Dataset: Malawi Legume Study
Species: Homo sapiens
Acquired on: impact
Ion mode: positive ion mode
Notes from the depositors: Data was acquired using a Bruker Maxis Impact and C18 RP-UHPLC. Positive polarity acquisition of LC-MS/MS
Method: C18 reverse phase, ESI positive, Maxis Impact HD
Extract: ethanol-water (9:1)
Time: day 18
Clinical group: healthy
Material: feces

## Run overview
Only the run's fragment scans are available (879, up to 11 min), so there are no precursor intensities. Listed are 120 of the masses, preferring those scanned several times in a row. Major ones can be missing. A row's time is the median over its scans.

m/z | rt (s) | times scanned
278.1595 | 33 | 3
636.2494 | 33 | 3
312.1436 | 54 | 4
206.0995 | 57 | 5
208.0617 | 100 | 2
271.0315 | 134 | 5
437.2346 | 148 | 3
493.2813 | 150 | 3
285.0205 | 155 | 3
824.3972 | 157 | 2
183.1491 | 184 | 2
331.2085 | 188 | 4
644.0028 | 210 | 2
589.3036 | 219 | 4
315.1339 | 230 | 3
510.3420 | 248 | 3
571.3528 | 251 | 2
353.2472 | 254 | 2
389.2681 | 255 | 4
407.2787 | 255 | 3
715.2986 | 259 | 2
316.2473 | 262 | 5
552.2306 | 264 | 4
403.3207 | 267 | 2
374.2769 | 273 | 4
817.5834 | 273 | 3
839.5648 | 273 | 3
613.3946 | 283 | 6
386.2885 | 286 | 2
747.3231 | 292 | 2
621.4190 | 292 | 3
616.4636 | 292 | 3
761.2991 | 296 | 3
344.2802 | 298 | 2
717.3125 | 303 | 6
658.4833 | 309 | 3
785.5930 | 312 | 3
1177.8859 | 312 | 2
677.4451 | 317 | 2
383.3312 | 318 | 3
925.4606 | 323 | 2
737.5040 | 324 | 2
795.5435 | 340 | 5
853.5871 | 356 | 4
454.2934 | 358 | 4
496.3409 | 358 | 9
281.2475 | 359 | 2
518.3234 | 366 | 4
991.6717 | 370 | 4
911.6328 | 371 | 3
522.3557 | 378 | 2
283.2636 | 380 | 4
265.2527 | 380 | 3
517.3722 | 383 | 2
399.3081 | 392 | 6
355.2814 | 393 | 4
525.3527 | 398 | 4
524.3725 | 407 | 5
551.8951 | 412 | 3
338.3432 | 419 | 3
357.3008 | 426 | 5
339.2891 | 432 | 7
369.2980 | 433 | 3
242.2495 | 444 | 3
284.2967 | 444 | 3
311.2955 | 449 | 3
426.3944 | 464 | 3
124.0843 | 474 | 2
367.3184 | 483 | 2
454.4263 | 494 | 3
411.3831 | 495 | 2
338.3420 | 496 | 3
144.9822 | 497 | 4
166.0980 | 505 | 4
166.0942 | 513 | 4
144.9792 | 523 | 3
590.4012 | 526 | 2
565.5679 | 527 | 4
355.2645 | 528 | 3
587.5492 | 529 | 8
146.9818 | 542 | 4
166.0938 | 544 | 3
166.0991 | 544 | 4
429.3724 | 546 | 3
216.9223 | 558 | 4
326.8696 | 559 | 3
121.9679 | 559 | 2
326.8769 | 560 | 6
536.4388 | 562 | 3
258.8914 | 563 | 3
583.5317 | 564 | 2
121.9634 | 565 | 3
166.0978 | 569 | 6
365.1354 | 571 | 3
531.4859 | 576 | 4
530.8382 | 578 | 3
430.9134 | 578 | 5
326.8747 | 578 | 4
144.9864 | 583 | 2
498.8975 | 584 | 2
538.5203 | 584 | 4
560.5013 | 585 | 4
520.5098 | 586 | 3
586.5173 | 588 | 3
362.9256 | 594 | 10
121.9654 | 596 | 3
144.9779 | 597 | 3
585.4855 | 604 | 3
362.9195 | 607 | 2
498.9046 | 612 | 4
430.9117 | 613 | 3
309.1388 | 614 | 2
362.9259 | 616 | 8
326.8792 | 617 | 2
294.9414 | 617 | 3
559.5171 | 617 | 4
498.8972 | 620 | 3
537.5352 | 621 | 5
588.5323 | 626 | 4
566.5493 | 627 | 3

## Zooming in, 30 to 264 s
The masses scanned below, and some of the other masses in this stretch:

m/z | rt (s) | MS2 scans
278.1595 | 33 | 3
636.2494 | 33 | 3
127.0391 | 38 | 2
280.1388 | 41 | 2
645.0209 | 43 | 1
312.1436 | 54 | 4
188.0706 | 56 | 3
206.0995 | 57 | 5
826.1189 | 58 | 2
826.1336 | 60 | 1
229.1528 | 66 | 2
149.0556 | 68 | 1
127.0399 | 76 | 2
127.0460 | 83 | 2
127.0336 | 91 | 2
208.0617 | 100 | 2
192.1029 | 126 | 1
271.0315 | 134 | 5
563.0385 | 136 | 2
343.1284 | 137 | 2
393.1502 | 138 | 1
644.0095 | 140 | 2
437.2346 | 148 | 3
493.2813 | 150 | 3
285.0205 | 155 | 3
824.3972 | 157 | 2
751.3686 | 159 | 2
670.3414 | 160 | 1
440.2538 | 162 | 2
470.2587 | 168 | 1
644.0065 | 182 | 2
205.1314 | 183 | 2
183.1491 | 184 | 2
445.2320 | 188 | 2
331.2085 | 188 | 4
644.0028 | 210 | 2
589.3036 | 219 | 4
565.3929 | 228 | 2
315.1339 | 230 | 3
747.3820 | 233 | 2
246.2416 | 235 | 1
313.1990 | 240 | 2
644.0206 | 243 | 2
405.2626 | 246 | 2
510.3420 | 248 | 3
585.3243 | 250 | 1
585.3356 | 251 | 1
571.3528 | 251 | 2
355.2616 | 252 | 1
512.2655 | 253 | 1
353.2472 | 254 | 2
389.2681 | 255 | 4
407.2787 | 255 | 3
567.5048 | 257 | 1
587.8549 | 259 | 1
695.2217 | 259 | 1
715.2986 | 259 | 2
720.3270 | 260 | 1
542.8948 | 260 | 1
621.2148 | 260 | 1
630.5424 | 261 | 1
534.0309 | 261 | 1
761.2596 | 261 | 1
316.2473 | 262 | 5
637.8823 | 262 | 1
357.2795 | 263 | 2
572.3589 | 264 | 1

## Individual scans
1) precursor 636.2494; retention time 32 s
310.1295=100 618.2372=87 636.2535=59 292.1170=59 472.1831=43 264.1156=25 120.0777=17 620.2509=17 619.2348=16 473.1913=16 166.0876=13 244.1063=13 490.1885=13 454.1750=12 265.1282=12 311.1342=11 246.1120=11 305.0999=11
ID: Likely formula C27H41NO16 ([M+H]+, ion C27H42NO16+). Likely class: Organooxygen compounds. This scan alone may not settle the call.
Assigned peaks:
  636.2535 precursor
  618.2372 C27H40NO15+ loss of H2O
  472.1831 C21H30NO11+
  454.1750 C14H32NO15+
  310.1295 C15H20NO6+
  305.0999 C16H17O6+
  292.1170 C15H18NO5+
  265.1282 C11H21O7+
  246.1120 C14H16NO3+
  166.0876 C9H12NO2+

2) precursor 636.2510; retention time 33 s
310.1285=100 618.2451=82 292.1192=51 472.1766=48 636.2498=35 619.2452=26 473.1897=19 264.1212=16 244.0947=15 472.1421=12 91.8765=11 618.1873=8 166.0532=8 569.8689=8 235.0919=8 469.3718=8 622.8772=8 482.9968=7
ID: Likely formula C27H41NO16 ([M+H]+, ion C27H42NO16+). Likely class: Organooxygen compounds. This scan alone may not settle the call.
Assigned peaks:
  636.2498 precursor
  310.1285 C15H20NO6+
  292.1192 C15H18NO5+

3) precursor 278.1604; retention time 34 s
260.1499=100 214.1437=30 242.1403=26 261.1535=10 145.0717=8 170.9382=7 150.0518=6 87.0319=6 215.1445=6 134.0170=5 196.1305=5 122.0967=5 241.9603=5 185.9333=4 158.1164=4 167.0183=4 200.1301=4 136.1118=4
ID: Likely formula C12H23NO6 ([M+H]+, ion C12H24NO6+). This scan alone may not settle the call.
Assigned peaks:
  260.1499 C12H22NO5+ loss of H2O
  242.1403 C12H20NO4+ loss of 2 H2O
  214.1437 C11H20NO3+ loss of CH2O2 + H2O
  158.1164 C8H16NO2+
  122.0967 C8H12N+

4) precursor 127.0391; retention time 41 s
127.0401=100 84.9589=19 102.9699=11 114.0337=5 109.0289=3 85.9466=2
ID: Tentative composition C6H7O3+.

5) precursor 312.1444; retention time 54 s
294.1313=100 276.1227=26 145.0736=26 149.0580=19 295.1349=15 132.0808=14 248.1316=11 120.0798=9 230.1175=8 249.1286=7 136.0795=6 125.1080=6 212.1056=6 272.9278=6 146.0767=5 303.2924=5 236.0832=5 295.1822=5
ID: Tentative composition C15H22NO6+. This scan alone may not settle the call.

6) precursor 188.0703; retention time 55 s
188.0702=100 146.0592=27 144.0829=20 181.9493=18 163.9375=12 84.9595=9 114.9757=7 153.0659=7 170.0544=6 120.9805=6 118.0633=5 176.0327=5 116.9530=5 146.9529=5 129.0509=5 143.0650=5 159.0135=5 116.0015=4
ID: Composition C11H10NO2+; not identified further.

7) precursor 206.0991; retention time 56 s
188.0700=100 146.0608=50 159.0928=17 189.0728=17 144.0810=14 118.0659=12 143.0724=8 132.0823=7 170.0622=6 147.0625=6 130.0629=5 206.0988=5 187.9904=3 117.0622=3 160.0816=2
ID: Small ions: 144.0810 C10H10N+, 118.0659 C8H8N+.

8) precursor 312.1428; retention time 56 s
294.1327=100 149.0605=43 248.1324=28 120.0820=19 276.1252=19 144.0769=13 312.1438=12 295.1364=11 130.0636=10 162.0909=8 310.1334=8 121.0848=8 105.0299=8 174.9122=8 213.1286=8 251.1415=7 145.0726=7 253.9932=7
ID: Likely formula C15H21NO6 ([M+H]+, ion C15H22NO6+). This scan alone may not settle the call.
Assigned peaks:
  312.1438 precursor
  294.1327 C15H20NO5+ loss of H2O
  276.1252 C15H18NO4+ loss of 2 H2O
  162.0909 C10H12NO+
  149.0605 C9H9O2+
  120.0820 C8H10N+
Structure candidates for C15H21NO6 [M+H]+, most likely first:
  CC1OC(O)(CNC(Cc2ccccc2)C(=O)O)C(O)C1O (in silico), p=0.11
  not listed, p=0.89

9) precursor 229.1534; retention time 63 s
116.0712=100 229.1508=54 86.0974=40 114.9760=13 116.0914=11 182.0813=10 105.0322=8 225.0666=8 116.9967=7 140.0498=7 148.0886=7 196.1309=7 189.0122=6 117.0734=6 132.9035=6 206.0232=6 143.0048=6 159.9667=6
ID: Small ions: 116.0712 C5H10NO2+, 86.0974 C5H12N+. Possible markers: 86.0974 (leucine or isoleucine immonium). Tentative formulas, best first: C11H21N2O3+, score 0.09.

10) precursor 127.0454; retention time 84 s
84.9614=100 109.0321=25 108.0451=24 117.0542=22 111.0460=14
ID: No confident match or formula.

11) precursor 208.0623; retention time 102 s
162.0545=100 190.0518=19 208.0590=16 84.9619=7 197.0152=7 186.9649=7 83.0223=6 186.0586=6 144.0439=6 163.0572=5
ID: Tentative composition C10H10NO4+. This scan alone may not settle the call.
Assigned peaks:
  208.0590 precursor
  162.0545 C9H8NO2+ loss of CH2O2
  144.0439 C9H6NO+ loss of CH2O2 + H2O

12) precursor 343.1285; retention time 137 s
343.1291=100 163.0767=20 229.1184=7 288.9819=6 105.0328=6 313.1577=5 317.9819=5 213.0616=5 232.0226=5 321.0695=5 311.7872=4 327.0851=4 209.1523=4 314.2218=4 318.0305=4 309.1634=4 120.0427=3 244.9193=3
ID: Tentative composition C18H19N2O5+. This scan alone may not settle the call.

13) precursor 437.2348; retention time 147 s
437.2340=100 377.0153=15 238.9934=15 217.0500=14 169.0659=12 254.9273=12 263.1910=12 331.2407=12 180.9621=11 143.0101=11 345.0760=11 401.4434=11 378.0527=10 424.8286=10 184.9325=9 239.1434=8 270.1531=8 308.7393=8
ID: Tentative composition C18H38NaO10+. This ion alone may not settle the call.

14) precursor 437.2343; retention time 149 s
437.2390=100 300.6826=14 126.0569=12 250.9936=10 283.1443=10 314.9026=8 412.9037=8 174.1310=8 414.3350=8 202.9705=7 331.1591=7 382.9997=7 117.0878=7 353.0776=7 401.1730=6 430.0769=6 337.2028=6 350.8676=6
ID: Tentative composition C18H38NaO10+. This ion alone may not settle the call.

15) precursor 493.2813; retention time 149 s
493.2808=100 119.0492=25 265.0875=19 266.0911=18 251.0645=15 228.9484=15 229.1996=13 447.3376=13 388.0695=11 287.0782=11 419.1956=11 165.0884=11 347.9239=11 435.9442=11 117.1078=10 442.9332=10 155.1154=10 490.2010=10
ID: Composition C28H37N4O4+; not identified further. This scan alone may not settle the call.

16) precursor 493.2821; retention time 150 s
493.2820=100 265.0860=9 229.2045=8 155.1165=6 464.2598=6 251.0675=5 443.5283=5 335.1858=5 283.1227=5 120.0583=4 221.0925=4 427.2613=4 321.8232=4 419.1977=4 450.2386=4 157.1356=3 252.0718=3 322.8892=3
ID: Tentative composition C28H37N4O4+. This scan alone may not settle the call.

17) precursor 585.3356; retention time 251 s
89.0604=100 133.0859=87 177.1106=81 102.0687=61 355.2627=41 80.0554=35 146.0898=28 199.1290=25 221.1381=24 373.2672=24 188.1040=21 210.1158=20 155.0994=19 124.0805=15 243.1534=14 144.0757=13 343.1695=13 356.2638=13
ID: Small ions: 144.0757 C5H10N3O2+, 89.0604 C4H9O2+. Possible markers: 89.0604 (polyethylene glycol unit).

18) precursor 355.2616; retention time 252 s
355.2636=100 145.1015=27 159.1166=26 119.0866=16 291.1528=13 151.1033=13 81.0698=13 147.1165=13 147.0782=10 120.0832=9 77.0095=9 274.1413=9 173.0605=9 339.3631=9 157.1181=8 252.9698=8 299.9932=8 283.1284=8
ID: Composition C24H35O2+; not identified further. This scan alone may not settle the call.

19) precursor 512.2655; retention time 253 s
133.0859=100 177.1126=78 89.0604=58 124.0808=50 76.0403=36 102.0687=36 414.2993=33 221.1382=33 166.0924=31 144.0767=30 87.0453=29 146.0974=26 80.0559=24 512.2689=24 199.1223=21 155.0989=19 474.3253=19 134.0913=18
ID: Tentative composition C26H42NO7S+. This scan alone may not settle the call.
Assigned peaks:
  512.2689 precursor
  414.2993 C26H40NO3+ loss of H2O4S
  146.0974 C10H12N+
  87.0453 C4H7O2+
  76.0403 C2H6NO2+
Structure candidates, most likely first:
  CC(CCC(=O)NCC(=O)O)C1CCC2C3CC=C4CC(OS(=O)(=O)O)CCC4(C)C3CCC12C as [M+H]+, p=0.10
  CC(CCC(=O)NCC(=O)O)C1CCC2C3C(O)CC4CC(OS(=O)(=O)O)CCC4(C)C3CCC12C as [M+H-H2O]+, p=0.08
  glycodeoxycholic acid 3-sulfate, CC(CCC(=O)NCC(=O)O)C1CCC2C3CCC4CC(OS(=O)(=O)O)CCC4(C)C3CC(O)C12C as [M+H-H2O]+, p=0.03
  not listed, p=0.79

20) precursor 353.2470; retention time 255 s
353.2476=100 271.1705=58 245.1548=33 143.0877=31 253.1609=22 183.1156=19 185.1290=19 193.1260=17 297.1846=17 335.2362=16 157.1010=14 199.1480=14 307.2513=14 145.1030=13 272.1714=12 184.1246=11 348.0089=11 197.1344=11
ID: Tentative composition C24H33O2+.

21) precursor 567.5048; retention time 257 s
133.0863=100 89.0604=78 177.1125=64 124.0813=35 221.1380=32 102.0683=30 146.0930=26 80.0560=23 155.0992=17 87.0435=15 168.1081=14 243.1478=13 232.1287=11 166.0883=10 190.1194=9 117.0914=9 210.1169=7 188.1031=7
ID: Small ions: 89.0604 C4H9O2+, 87.0435 C4H7O2+. Possible markers: 89.0604 (polyethylene glycol unit).

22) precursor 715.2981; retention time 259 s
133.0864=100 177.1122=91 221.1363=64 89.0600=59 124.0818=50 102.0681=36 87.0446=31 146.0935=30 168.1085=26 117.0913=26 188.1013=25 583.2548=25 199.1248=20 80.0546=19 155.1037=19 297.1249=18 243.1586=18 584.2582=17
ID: Likely formula C38H42N4O10 ([M+H]+, ion C38H43N4O10+). Likely class: Tetrapyrroles and derivatives. This scan alone may not settle the call.
Assigned peaks:
  297.1249 C17H17N2O3+
  146.0935 C5H12N3O2+
  117.0913 C6H13O2+
  87.0446 C4H7O2+

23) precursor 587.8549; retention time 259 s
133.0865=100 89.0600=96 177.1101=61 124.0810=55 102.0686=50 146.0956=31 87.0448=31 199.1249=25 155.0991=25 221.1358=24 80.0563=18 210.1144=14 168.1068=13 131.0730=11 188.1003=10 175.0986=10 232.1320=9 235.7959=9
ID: Small ions: 89.0600 C4H9O2+, 87.0448 C4H7O2+. Possible markers: 89.0600 (polyethylene glycol unit).

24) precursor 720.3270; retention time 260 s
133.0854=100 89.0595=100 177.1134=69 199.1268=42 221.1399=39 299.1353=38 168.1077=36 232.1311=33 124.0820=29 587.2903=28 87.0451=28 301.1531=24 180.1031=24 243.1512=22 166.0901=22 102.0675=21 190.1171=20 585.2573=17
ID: Small ions: 89.0595 C4H9O2+, 87.0451 C4H7O2+. Possible markers: 89.0595 (polyethylene glycol unit).

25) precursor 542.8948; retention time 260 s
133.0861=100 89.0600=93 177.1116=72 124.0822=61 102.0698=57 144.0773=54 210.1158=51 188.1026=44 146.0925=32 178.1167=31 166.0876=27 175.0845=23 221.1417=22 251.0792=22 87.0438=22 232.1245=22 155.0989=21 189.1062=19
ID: Small ions: 166.0876 C9H12NO2+, 89.0600 C4H9O2+, 87.0438 C4H7O2+. Possible markers: 89.0600 (polyethylene glycol unit).

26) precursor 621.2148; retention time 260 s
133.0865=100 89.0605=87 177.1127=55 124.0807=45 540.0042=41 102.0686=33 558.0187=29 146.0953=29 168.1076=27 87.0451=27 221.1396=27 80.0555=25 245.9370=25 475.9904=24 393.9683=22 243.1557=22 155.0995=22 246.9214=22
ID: Small ions: 89.0605 C4H9O2+, 87.0451 C4H7O2+. Possible markers: 89.0605 (polyethylene glycol unit).

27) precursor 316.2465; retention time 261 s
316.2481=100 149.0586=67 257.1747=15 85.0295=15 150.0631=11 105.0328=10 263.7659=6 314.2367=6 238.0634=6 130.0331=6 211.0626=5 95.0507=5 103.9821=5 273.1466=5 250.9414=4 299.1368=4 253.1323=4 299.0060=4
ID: Composition C17H34NO4+; not identified further. This scan alone may not settle the call.
Assigned peaks:
  316.2481 precursor
  257.1747 C14H25O4+ loss of C3H9N
  149.0586 C9H9O2+
  105.0328 C7H5O+
  85.0295 C4H5O2+

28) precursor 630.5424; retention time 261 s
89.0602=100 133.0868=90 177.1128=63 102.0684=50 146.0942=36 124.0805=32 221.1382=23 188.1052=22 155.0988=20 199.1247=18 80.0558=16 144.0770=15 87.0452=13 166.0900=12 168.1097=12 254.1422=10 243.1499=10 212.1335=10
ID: Small ions: 89.0602 C4H9O2+, 87.0452 C4H7O2+. Possible markers: 89.0602 (polyethylene glycol unit).

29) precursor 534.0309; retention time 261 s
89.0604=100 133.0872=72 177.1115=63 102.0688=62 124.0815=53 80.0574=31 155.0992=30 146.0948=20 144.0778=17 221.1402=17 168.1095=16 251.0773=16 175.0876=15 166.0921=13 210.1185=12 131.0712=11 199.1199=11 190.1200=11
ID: Small ions: 89.0604 C4H9O2+. Possible markers: 89.0604 (polyethylene glycol unit).

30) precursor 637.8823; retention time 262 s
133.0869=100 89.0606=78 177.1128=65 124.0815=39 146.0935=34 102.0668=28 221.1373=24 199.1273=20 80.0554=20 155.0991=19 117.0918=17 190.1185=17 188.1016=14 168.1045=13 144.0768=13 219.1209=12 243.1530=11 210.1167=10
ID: Small ions: 117.0918 C6H13O2+, 89.0606 C4H9O2+. Possible markers: 89.0606 (polyethylene glycol unit).

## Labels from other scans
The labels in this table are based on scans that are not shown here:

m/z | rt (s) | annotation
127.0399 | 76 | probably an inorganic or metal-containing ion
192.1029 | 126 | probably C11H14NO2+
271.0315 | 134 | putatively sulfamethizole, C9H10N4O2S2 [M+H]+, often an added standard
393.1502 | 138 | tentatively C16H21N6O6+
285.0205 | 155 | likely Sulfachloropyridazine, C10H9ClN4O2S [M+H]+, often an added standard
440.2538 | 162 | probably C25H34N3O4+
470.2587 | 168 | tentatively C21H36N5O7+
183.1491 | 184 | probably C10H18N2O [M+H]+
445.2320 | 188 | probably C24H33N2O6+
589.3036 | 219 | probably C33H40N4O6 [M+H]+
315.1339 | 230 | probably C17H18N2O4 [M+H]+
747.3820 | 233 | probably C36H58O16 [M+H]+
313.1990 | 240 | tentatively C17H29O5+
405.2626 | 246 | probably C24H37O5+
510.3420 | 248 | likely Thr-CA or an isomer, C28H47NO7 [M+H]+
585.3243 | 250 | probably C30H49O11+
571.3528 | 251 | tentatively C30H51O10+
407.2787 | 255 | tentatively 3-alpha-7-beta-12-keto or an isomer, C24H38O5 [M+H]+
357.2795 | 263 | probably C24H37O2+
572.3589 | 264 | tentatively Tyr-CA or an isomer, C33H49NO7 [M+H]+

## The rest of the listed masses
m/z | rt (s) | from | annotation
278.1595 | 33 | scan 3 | probably C12H23NO6 [M+H]+
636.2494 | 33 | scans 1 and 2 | probably C27H41NO16 [M+H]+
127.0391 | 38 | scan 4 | tentatively C6H7O3+
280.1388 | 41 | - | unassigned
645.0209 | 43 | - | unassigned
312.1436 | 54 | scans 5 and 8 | probably C15H21NO6 [M+H]+
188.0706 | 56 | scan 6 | probably C11H10NO2+
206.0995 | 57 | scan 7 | unassigned
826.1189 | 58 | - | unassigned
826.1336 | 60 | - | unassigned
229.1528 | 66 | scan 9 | unassigned
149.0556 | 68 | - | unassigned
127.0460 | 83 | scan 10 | unassigned
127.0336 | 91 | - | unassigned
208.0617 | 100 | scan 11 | tentatively C10H10NO4+
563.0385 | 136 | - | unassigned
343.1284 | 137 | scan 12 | tentatively C18H19N2O5+
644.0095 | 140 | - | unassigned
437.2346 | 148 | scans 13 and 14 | tentatively C18H38NaO10+
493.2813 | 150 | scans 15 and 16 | probably C28H37N4O4+
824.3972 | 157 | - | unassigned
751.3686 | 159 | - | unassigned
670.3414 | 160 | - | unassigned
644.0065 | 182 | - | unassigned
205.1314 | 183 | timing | probably [M+Na]+ of the molecule that gives 183.1491 (C10H18N2O)
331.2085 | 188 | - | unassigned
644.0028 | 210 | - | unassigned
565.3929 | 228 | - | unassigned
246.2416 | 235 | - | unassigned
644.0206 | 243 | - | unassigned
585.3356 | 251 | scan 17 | unassigned
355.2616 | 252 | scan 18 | probably C24H35O2+
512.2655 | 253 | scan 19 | tentatively C26H42NO7S+
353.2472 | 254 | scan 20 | tentatively C24H33O2+
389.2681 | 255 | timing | probably [M+H-H2O]+ of the molecule that gives 407.2787 (tentatively 3-alpha-7-beta-12-keto or an isomer)
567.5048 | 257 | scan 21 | unassigned
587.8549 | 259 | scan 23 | unassigned
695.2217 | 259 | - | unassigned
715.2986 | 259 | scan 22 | probably C38H42N4O10 [M+H]+
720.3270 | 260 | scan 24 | unassigned
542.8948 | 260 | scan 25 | unassigned
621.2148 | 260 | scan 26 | unassigned
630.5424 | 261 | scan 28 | unassigned
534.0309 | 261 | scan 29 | unassigned
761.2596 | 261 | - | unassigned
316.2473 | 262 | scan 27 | probably C17H34NO4+
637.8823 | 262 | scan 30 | unassigned

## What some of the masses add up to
- At 184 s, 2 masses probably come from one molecule, C10H18N2O: 183.1491 [M+H]+ and 205.1314 [M+Na]+.
- At 255 s, 2 masses probably come from one molecule, tentatively 3-alpha-7-beta-12-keto or an isomer (C24H38O5): 407.2787 [M+H]+ and 389.2681 [M+H-H2O]+.